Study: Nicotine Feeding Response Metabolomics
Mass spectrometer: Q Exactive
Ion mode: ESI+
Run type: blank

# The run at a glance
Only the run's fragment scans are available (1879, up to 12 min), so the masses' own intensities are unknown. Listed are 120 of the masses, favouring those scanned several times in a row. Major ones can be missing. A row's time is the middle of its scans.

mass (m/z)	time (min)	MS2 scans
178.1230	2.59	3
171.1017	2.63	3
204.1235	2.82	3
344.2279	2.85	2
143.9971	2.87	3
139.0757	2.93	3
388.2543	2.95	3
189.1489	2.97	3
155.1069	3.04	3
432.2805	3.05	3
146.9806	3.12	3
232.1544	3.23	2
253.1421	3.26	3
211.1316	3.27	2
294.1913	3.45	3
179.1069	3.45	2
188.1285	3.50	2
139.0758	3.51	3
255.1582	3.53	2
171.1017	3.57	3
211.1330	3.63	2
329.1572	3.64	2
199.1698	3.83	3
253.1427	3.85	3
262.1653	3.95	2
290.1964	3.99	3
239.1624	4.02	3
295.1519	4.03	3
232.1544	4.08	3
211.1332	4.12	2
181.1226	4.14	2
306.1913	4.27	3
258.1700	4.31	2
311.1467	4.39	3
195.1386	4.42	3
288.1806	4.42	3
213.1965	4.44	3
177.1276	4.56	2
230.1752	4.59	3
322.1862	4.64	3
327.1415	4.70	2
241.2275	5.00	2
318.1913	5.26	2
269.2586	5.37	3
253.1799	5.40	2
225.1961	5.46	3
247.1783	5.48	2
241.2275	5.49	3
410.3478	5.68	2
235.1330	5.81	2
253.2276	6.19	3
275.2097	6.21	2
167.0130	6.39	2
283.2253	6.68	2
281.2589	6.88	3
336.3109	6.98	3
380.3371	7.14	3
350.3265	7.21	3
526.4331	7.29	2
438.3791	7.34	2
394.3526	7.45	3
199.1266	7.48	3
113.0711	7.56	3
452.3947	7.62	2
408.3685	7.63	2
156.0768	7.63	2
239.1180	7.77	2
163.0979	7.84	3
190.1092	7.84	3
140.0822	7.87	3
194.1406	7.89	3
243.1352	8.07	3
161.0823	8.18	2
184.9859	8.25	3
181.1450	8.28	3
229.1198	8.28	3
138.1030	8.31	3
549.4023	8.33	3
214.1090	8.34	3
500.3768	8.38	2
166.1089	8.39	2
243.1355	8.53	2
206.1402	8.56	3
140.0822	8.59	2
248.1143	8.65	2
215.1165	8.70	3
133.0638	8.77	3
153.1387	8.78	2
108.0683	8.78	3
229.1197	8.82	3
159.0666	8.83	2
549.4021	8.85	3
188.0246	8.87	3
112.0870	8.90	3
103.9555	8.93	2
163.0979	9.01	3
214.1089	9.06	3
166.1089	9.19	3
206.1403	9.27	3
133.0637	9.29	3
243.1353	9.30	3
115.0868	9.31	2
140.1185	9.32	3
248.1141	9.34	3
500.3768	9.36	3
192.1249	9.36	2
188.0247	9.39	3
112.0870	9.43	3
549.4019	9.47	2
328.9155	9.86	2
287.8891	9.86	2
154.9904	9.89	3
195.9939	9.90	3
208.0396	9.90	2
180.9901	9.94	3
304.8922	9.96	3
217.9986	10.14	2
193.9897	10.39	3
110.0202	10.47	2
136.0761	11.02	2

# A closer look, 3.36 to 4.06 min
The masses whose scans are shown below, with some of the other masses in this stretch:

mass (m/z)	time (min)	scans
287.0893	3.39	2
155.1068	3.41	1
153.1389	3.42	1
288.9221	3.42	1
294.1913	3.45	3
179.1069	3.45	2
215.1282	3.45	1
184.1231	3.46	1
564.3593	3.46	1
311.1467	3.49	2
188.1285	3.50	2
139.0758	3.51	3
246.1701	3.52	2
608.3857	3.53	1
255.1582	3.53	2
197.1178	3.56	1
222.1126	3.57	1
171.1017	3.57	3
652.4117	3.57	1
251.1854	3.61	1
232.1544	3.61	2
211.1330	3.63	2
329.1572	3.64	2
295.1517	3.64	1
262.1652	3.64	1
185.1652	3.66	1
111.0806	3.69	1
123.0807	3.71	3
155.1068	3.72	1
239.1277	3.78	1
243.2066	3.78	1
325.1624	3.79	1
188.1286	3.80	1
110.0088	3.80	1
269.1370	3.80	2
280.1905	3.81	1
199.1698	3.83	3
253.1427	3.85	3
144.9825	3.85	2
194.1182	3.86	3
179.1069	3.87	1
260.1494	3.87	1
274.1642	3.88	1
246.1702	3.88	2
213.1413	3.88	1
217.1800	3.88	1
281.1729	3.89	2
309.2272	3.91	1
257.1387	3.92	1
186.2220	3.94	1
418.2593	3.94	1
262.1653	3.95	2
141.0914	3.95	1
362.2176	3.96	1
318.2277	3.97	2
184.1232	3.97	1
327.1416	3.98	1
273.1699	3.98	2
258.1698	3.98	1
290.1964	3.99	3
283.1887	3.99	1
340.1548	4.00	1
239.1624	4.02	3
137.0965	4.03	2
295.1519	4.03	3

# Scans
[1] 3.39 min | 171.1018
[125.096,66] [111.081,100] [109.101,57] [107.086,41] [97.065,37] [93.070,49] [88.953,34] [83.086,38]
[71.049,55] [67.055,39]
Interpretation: Likely formula C9H14O3 ([M+H]+, ion C9H15O3+).
Peak formulas, by exact mass: m/z 67.055 C5H7+; m/z 71.049 C4H7O+; m/z 83.086 C6H11+ (C3H4O3 lost); m/z 93.070 C7H9+ (C2H6O3 lost); m/z 97.065 C6H9O+ (C3H6O2 lost); m/z 107.086 C8H11+ (CH2O2 + H2O lost); m/z 109.101 C8H13+ (CH2O3 lost); m/z 111.081 C7H11O+ (C2H4O2 lost); m/z 125.096 C8H13O+ (CH2O2 lost)

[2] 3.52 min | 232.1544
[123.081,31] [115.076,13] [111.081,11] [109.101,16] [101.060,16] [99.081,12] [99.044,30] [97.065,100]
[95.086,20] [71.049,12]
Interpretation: Ion formula C11H22NO4+; adduct and structure open.
Peak formulas, by exact mass: m/z 71.049 C4H7O+; m/z 95.086 C7H11+; m/z 97.065 C6H9O+; m/z 99.044 C5H7O2+; m/z 99.081 C6H11O+; m/z 101.060 C5H9O2+; m/z 109.101 C8H13+; m/z 111.081 C7H11O+; m/z 115.076 C6H11O2+

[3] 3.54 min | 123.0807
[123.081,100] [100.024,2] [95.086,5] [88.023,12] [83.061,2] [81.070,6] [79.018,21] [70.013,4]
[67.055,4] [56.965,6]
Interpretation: Likely formula C8H10O ([M+H]+, ion C8H11O+).
Peak formulas, by exact mass: m/z 67.055 C5H7+ (C3H4O lost); m/z 79.018 C5H3O+ (C3H8 lost); m/z 81.070 C6H9+ (C2H2O lost); m/z 95.086 C7H11+ (CO lost)

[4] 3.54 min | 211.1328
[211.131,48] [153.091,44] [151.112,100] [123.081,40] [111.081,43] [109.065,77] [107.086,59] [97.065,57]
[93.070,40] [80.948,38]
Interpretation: Ion formula C12H19O3+; adduct and structure open.
Peak formulas, by exact mass: m/z 93.070 C7H9+; m/z 97.065 C6H9O+; m/z 107.086 C8H11+; m/z 109.065 C7H9O+; m/z 111.081 C7H11O+; m/z 151.112 C10H15O+ (C2H4O2 lost); m/z 153.091 C9H13O2+ (C3H6O lost); m/z 211.131 precursor

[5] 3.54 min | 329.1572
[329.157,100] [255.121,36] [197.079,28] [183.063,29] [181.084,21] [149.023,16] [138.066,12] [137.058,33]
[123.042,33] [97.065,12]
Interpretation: Likely formula C14H26O7 ([M+Na]+, ion C14H26NaO7+).
Peak formulas, by exact mass: m/z 97.065 C6H9O+; m/z 123.042 C5H8NaO2+; m/z 137.058 C6H10NaO2+; m/z 149.023 C8H5O3+; m/z 181.084 C8H14NaO3+; m/z 183.063 C7H12NaO4+; m/z 197.079 C8H14NaO4+; m/z 255.121 C11H20NaO5+ (C3H6O2 lost); m/z 329.157 precursor

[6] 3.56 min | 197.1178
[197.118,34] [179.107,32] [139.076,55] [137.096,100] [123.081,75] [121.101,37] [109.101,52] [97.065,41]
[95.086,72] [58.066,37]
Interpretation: Ion formula C11H17O3+; adduct and structure open.
Peak formulas, by exact mass: m/z 95.086 C7H11+; m/z 97.065 C6H9O+; m/z 109.101 C8H13+ (C3H4O3 lost); m/z 121.101 C9H13+ (C2H4O3 lost); m/z 137.096 C9H13O+ (C2H4O2 lost); m/z 139.076 C8H11O2+ (C3H6O lost); m/z 179.107 C11H15O2+ (H2O lost); m/z 197.118 precursor

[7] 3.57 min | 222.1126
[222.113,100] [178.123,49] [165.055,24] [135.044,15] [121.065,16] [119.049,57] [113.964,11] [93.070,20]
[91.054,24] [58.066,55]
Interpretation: Ion formula C12H16NO3+; adduct and structure open.
Peak formulas, by exact mass: m/z 58.066 C3H8N+; m/z 91.054 C7H7+; m/z 93.070 C7H9+; m/z 119.049 C8H7O+; m/z 121.065 C8H9O+; m/z 135.044 C8H7O2+ (C4H9NO lost); m/z 165.055 C9H9O3+ (C3H7N lost); m/z 178.123 C11H16NO+ (CO2 lost); m/z 222.113 precursor

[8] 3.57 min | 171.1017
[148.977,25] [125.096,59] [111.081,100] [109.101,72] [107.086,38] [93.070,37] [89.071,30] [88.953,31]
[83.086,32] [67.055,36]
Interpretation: Likely formula C9H14O3 ([M+H]+, ion C9H15O3+).
Peak formulas, by exact mass: m/z 67.055 C5H7+; m/z 83.086 C6H11+ (C3H4O3 lost); m/z 93.070 C7H9+ (C2H6O3 lost); m/z 107.086 C8H11+ (CH2O2 + H2O lost); m/z 109.101 C8H13+ (CH2O3 lost); m/z 111.081 C7H11O+ (C2H4O2 lost); m/z 125.096 C8H13O+ (CH2O2 lost)

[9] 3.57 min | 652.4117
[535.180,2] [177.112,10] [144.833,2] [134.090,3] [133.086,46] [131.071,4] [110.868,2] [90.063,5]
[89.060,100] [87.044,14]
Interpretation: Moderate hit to HO-PEG14-OH, OCCOCCOCCOCCOCCOCCOCCOCCOCCOCCOCCOCCOCCOCCO; C28H58O15 as [M+NH4]+. The formula is firmer than the structure.
Peak formulas, by exact mass: m/z 87.044 C4H7O2+; m/z 89.060 C4H9O2+; m/z 131.071 C6H11O3+; m/z 133.086 C6H13O3+; m/z 177.112 C8H17O4+

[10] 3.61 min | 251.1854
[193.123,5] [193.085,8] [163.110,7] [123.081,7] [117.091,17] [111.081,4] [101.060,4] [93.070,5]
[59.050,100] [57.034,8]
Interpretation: Likely formula C12H26O5 ([M+H]+, ion C12H27O5+). Class: Organooxygen compounds.
Chance of each structure for C12H26O5 [M+H]+: 48% Tetrapropylene glycol, CC(O)COC(C)COC(C)COC(C)CO; 5% CC(O)COCC(C)OC(C)COCC(C)O; 4% 1-[2-[2-(2-hydroxypropoxy)propoxy]propoxy]propan-2-ol, CC(O)COCC(C)OCC(C)OCC(C)O; 4% CC(O)COC(C)COCC(C)OCC(C)O; 39% none of these
Peak formulas, by exact mass: m/z 57.034 C3H5O+; m/z 59.050 C3H7O+; m/z 93.070 C7H9+; m/z 101.060 C5H9O2+; m/z 111.081 C7H11O+; m/z 117.091 C6H13O2+

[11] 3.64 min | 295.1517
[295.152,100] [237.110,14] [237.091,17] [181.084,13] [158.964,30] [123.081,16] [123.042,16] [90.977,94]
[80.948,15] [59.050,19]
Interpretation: Best ion formula, uncertain: C14H24NaO5+. This ion alone may not settle the call.

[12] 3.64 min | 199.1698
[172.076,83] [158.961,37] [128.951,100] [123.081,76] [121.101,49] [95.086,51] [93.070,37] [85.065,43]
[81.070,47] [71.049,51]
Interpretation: Ion formula C12H23O2+; adduct and structure open. A better scan would help confirm this. Some main peaks are unassigned, so the spectrum may be mixed.

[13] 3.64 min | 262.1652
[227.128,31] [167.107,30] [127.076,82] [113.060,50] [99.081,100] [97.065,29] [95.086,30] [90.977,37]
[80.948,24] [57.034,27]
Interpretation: Ion formula C12H24NO5+; adduct and structure open.
Peak formulas, by exact mass: m/z 57.034 C3H5O+; m/z 95.086 C7H11+; m/z 97.065 C6H9O+; m/z 99.081 C6H11O+; m/z 113.060 C6H9O2+; m/z 127.076 C7H11O2+; m/z 167.107 C10H15O2+; m/z 227.128 C12H19O4+ (H2O + NH3 lost)

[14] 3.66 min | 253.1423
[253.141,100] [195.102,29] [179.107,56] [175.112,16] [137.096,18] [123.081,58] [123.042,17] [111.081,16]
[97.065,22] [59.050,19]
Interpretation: Low-mass fragments fit 137.096 C9H13O+, 111.081 C7H11O+, 97.065 C6H9O+, 59.050 C3H7O+.

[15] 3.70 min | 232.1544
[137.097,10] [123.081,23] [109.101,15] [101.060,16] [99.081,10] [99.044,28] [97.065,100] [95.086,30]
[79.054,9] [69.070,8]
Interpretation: Ion formula C11H22NO4+; adduct and structure open.
Peak formulas, by exact mass: m/z 69.070 C5H9+; m/z 79.054 C6H7+; m/z 95.086 C7H11+; m/z 97.065 C6H9O+; m/z 99.044 C5H7O2+; m/z 99.081 C6H11O+; m/z 101.060 C5H9O2+; m/z 109.101 C8H13+; m/z 137.097 C9H13O+

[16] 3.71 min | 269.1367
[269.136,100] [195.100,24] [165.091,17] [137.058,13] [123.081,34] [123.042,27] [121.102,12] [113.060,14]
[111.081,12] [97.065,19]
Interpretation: Low-mass fragments fit 113.060 C6H9O2+, 111.081 C7H11O+, 97.065 C6H9O+.

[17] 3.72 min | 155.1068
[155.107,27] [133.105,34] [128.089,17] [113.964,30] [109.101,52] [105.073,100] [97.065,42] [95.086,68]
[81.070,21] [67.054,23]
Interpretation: Likely formula C9H14O2 ([M+H]+, ion C9H15O2+).
Peak formulas, by exact mass: m/z 67.054 C5H7+ (C4H8O2 lost); m/z 81.070 C6H9+ (C3H6O2 lost); m/z 95.086 C7H11+ (C2H4O2 lost); m/z 97.065 C6H9O+ (C3H6O lost); m/z 109.101 C8H13+ (CH2O2 lost); m/z 155.107 precursor

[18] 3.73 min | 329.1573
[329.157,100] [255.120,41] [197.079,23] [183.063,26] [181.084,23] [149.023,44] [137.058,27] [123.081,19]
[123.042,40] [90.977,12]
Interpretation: Likely formula C14H26O7 ([M+Na]+, ion C14H26NaO7+).
Peak formulas, by exact mass: m/z 123.042 C5H8NaO2+; m/z 137.058 C6H10NaO2+; m/z 149.023 C8H5O3+; m/z 181.084 C8H14NaO3+; m/z 183.063 C7H12NaO4+; m/z 197.079 C8H14NaO4+; m/z 255.120 C11H20NaO5+ (C3H6O2 lost); m/z 329.157 precursor

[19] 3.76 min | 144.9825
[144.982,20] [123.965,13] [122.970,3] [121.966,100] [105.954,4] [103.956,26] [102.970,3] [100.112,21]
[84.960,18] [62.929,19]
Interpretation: Likely inorganic or metal-containing ion.

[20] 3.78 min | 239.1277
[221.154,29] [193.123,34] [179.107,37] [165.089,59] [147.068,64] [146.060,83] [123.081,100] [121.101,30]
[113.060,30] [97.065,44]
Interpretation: Ion formula C13H19O4+; adduct and structure open.
Peak formulas, by exact mass: m/z 97.065 C6H9O+; m/z 113.060 C6H9O2+; m/z 121.101 C9H13+; m/z 179.107 C11H15O2+ (C2H4O2 lost); m/z 193.123 C12H17O2+ (CH2O2 lost)

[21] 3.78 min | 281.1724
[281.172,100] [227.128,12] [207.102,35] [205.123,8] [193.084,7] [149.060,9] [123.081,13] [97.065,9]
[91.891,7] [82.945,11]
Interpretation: Best ion formula, uncertain: C14H26NaO4+.

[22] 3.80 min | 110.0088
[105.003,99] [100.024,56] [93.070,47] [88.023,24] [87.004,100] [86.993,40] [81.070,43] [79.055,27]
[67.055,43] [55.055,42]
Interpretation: Likely magnesium adduct ion: MgC3H4NO2+. A better scan would help confirm this.

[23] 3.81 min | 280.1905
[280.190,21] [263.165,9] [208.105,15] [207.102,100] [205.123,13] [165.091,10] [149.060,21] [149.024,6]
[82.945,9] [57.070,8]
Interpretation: Ion formula C16H26NO3+; adduct and structure open.
Peak formulas, by exact mass: m/z 57.070 C4H9+; m/z 149.024 C8H5O3+; m/z 149.060 C9H9O2+; m/z 165.091 C10H13O2+; m/z 205.123 C13H17O2+ (C3H9NO lost); m/z 207.102 C12H15O3+ (C4H11N lost); m/z 263.165 C16H23O3+ (NH3 lost); m/z 280.190 precursor

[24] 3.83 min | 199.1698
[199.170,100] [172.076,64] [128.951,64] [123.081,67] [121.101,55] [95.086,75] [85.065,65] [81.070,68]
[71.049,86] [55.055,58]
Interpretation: Likely formula C12H22O2 ([M+H]+, ion C12H23O2+).
Peak formulas, by exact mass: m/z 55.055 C4H7+; m/z 71.049 C4H7O+; m/z 81.070 C6H9+; m/z 85.065 C5H9O+; m/z 95.086 C7H11+; m/z 121.101 C9H13+; m/z 199.170 precursor

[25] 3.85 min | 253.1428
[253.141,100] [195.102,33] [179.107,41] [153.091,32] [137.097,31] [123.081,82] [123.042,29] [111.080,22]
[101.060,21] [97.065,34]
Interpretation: Candidate ion formulas, none certain: C14H21O4+, score 0.79. The first would be C14H20O4 as [M+H]+. Under C14H21O4+: fragment formulas: 195.102 C11H15O3+, 179.107 C11H15O2+, 153.091 C9H13O2+, 137.097 C9H13O+, 111.080 C7H11O+, 101.060 C5H9O2+, 97.065 C6H9O+.

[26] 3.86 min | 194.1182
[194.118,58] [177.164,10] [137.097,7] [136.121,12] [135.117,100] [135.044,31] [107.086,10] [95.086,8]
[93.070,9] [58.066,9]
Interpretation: Best ion formula, uncertain: C11H16NO2+.
Peak formulas, by exact mass: m/z 58.066 C3H8N+; m/z 93.070 C7H9+; m/z 95.086 C7H11+ (C4H5NO2 lost); m/z 107.086 C8H11+ (C3H5NO2 lost); m/z 135.044 C8H7O2+ (C3H9N lost); m/z 135.117 C10H15+ (CHNO2 lost); m/z 137.097 C9H13O+ (C2H3NO lost); m/z 194.118 precursor

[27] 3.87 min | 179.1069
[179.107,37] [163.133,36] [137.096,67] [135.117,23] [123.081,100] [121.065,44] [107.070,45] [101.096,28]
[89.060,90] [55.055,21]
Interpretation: Ion formula C11H15O2+; adduct and structure open.
Peak formulas, by exact mass: m/z 55.055 C4H7+; m/z 121.065 C8H9O+ (C3H6O lost); m/z 135.117 C10H15+ (CO2 lost); m/z 137.096 C9H13O+ (C2H2O lost); m/z 179.107 precursor

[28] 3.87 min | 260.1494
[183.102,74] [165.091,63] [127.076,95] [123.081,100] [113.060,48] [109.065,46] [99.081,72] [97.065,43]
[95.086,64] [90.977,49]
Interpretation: Ion formula C12H22NO5+; adduct and structure open.
Peak formulas, by exact mass: m/z 95.086 C7H11+; m/z 97.065 C6H9O+; m/z 99.081 C6H11O+; m/z 109.065 C7H9O+; m/z 113.060 C6H9O2+; m/z 127.076 C7H11O2+; m/z 165.091 C10H13O2+; m/z 183.102 C10H15O3+ (C2H7NO2 lost)

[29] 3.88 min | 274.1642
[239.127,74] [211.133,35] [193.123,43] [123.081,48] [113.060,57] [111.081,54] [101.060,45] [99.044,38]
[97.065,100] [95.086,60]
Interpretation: Losses from the precursor: H2O + NH3 to 239.127. Candidate ion formulas, none certain: C13H24NO5+, score 0.68. Under C13H24NO5+: fragment formulas: 239.127 C13H19O4+, 211.133 C12H19O3+, 193.123 C12H17O2+, 113.060 C6H9O2+, 111.081 C7H11O+, 101.060 C5H9O2+, 99.044 C5H7O2+, 97.065 C6H9O+, 95.086 C7H11+.

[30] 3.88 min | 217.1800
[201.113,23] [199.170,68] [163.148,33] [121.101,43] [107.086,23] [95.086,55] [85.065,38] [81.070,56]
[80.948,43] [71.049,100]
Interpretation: Likely formula C12H24O3 ([M+H]+, ion C12H25O3+).
Peak formulas, by exact mass: m/z 71.049 C4H7O+; m/z 81.070 C6H9+; m/z 85.065 C5H9O+; m/z 95.086 C7H11+; m/z 107.086 C8H11+; m/z 121.101 C9H13+; m/z 163.148 C12H19+ (3 H2O lost); m/z 199.170 C12H23O2+ (H2O lost)

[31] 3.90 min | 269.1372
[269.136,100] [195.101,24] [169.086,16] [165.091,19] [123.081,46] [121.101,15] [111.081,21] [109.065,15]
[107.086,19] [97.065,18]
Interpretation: Best ion formula, uncertain: C12H22NaO5+. A better scan would help confirm this.
Peak formulas, by exact mass: m/z 97.065 C6H9O+; m/z 107.086 C8H11+; m/z 109.065 C7H9O+; m/z 111.081 C7H11O+; m/z 121.101 C9H13+; m/z 165.091 C10H13O2+; m/z 169.086 C9H13O3+; m/z 195.101 C11H15O3+; m/z 269.136 precursor

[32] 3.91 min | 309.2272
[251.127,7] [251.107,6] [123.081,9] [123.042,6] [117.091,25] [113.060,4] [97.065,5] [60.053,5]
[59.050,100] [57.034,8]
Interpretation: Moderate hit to PPG (5), CC(O)COC(C)COC(C)COC(C)COC(C)CO; C15H32O6 as [M+H]+. The formula is firmer than the structure.
Peak formulas, by exact mass: m/z 57.034 C3H5O+; m/z 59.050 C3H7O+; m/z 117.091 C6H13O2+

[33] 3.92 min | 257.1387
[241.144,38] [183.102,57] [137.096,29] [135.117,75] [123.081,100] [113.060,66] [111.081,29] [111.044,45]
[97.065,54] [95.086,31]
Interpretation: Best ion formula, uncertain: C13H21O5+.
Peak formulas, by exact mass: m/z 95.086 C7H11+; m/z 97.065 C6H9O+; m/z 111.044 C6H7O2+; m/z 111.081 C7H11O+; m/z 113.060 C6H9O2+; m/z 135.117 C10H15+; m/z 137.096 C9H13O+; m/z 183.102 C10H15O3+ (C3H6O2 lost)

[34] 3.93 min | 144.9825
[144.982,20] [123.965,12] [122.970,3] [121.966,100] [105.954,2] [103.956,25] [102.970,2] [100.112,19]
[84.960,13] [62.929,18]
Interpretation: Likely inorganic or metal-containing ion.

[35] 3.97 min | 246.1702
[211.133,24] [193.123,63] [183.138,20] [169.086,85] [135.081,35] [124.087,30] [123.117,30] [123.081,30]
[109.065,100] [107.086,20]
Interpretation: Ion formula C12H24NO4+; adduct and structure open.
Peak formulas, by exact mass: m/z 107.086 C8H11+; m/z 109.065 C7H9O+; m/z 123.117 C9H15+; m/z 135.081 C9H11O+; m/z 169.086 C9H13O3+; m/z 183.138 C11H19O2+ (CH5NO2 lost); m/z 193.123 C12H17O2+ (2 H2O + NH3 lost); m/z 211.133 C12H19O3+ (H2O + NH3 lost)

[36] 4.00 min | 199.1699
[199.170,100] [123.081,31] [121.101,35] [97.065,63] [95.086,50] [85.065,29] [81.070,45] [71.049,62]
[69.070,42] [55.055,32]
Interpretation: Appears at about the same time as scan 30, and the two masses fit one molecule, C12H24O3, as [M+H]+ there and [M+H-H2O]+ here. That would make the ion C12H23O2+.
Peak formulas, by exact mass: m/z 55.055 C4H7+; m/z 69.070 C5H9+; m/z 71.049 C4H7O+; m/z 81.070 C6H9+; m/z 85.065 C5H9O+; m/z 95.086 C7H11+; m/z 97.065 C6H9O+; m/z 121.101 C9H13+; m/z 199.170 precursor

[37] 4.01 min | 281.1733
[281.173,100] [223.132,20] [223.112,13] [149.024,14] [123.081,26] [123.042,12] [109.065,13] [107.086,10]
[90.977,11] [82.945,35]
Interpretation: Low-mass fragments fit 109.065 C7H9O+, 107.086 C8H11+.

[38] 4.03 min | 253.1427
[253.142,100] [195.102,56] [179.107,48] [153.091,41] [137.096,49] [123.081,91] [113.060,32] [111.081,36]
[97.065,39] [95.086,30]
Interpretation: Candidate ion formulas, none certain: C14H21O4+, score 0.82. The first would be C14H20O4 as [M+H]+. Under C14H21O4+: assigned ions: 195.102 C11H15O3+, 179.107 C11H15O2+, 153.091 C9H13O2+, 137.096 C9H13O+, 113.060 C6H9O2+, 111.081 C7H11O+, 97.065 C6H9O+, 95.086 C7H11+. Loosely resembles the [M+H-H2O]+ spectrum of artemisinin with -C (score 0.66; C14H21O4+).

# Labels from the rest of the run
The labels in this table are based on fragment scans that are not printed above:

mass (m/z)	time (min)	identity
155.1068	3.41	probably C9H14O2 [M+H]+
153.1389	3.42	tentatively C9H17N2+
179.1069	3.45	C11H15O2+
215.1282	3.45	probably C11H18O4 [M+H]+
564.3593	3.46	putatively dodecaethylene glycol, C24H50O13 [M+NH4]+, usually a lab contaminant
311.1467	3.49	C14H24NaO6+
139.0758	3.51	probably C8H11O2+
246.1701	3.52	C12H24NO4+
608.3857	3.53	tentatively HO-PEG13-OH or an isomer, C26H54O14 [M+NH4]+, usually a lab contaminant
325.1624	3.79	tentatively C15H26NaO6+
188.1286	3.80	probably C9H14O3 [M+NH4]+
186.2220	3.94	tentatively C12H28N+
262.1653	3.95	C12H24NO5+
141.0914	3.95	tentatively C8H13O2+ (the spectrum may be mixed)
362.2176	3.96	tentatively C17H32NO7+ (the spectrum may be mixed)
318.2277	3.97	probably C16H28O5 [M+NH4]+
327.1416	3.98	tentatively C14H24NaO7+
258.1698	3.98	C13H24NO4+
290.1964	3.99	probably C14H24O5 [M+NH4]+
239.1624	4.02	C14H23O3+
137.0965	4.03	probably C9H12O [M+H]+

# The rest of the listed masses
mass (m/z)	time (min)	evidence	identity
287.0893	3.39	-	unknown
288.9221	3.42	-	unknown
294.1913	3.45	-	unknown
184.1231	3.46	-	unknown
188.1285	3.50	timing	probably [M+NH4]+ of the molecule that gives 171.1017 (C9H14O3)
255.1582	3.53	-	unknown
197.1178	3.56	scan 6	C11H17O3+
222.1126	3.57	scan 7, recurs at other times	C12H16NO3+ (perhaps background, or a peak's tail)
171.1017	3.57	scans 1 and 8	probably C9H14O3 [M+H]+
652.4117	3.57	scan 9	tentatively HO-PEG14-OH or an isomer, C28H58O15 [M+NH4]+, usually a lab contaminant
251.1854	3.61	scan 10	probably C12H26O5 [M+H]+
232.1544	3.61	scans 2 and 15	C11H22NO4+
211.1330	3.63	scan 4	C12H19O3+
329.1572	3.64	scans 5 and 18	probably C14H26O7 [M+Na]+
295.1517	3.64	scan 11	tentatively C14H24NaO5+
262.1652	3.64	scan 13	C12H24NO5+
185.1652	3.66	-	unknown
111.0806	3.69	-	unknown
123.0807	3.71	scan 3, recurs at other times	probably C8H10O [M+H]+ (perhaps background, or a peak's tail)
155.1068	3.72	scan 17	probably C9H14O2 [M+H]+
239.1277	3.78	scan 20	C13H19O4+
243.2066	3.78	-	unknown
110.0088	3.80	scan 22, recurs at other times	probably a magnesium adduct ion (perhaps background, or a peak's tail)
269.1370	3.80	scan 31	tentatively C12H22NaO5+
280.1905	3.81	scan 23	C16H26NO3+
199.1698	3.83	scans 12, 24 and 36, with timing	probably [M+H-H2O]+ of the molecule that gives 217.1800 (C12H24O3)
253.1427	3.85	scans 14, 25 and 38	unknown
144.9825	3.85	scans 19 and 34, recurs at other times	probably an inorganic or metal-containing ion (perhaps background, or a peak's tail)
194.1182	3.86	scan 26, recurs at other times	tentatively C11H16NO2+ (perhaps background, or a peak's tail)
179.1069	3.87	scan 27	C11H15O2+
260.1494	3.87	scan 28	C12H22NO5+
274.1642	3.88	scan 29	unknown
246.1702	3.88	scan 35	C12H24NO4+
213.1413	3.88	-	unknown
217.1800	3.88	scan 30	probably C12H24O3 [M+H]+
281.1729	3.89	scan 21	tentatively C14H26NaO4+
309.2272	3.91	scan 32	tentatively PPG (5) or an isomer, C15H32O6 [M+H]+, usually a lab contaminant
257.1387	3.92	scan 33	tentatively C13H21O5+
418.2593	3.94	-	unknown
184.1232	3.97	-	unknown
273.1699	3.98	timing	probably [M+H]+ of the molecule that gives 290.1964 (C14H24O5)
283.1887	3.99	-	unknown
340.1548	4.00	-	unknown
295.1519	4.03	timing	probably [M+Na]+ of the molecule that gives 290.1964 (C14H24O5)

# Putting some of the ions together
- At 3.57 min, 2 masses probably come from one molecule, C9H14O3: 171.1017 [M+H]+ and 188.1285 [M+NH4]+.
- At 3.88 min, 2 masses probably come from one molecule, C12H24O3: 217.1800 [M+H]+ and 199.1698 [M+H-H2O]+.
- At 3.99 min, 3 masses probably come from one molecule, C14H24O5: 290.1964 [M+NH4]+, 273.1699 [M+H]+ and 295.1519 [M+Na]+.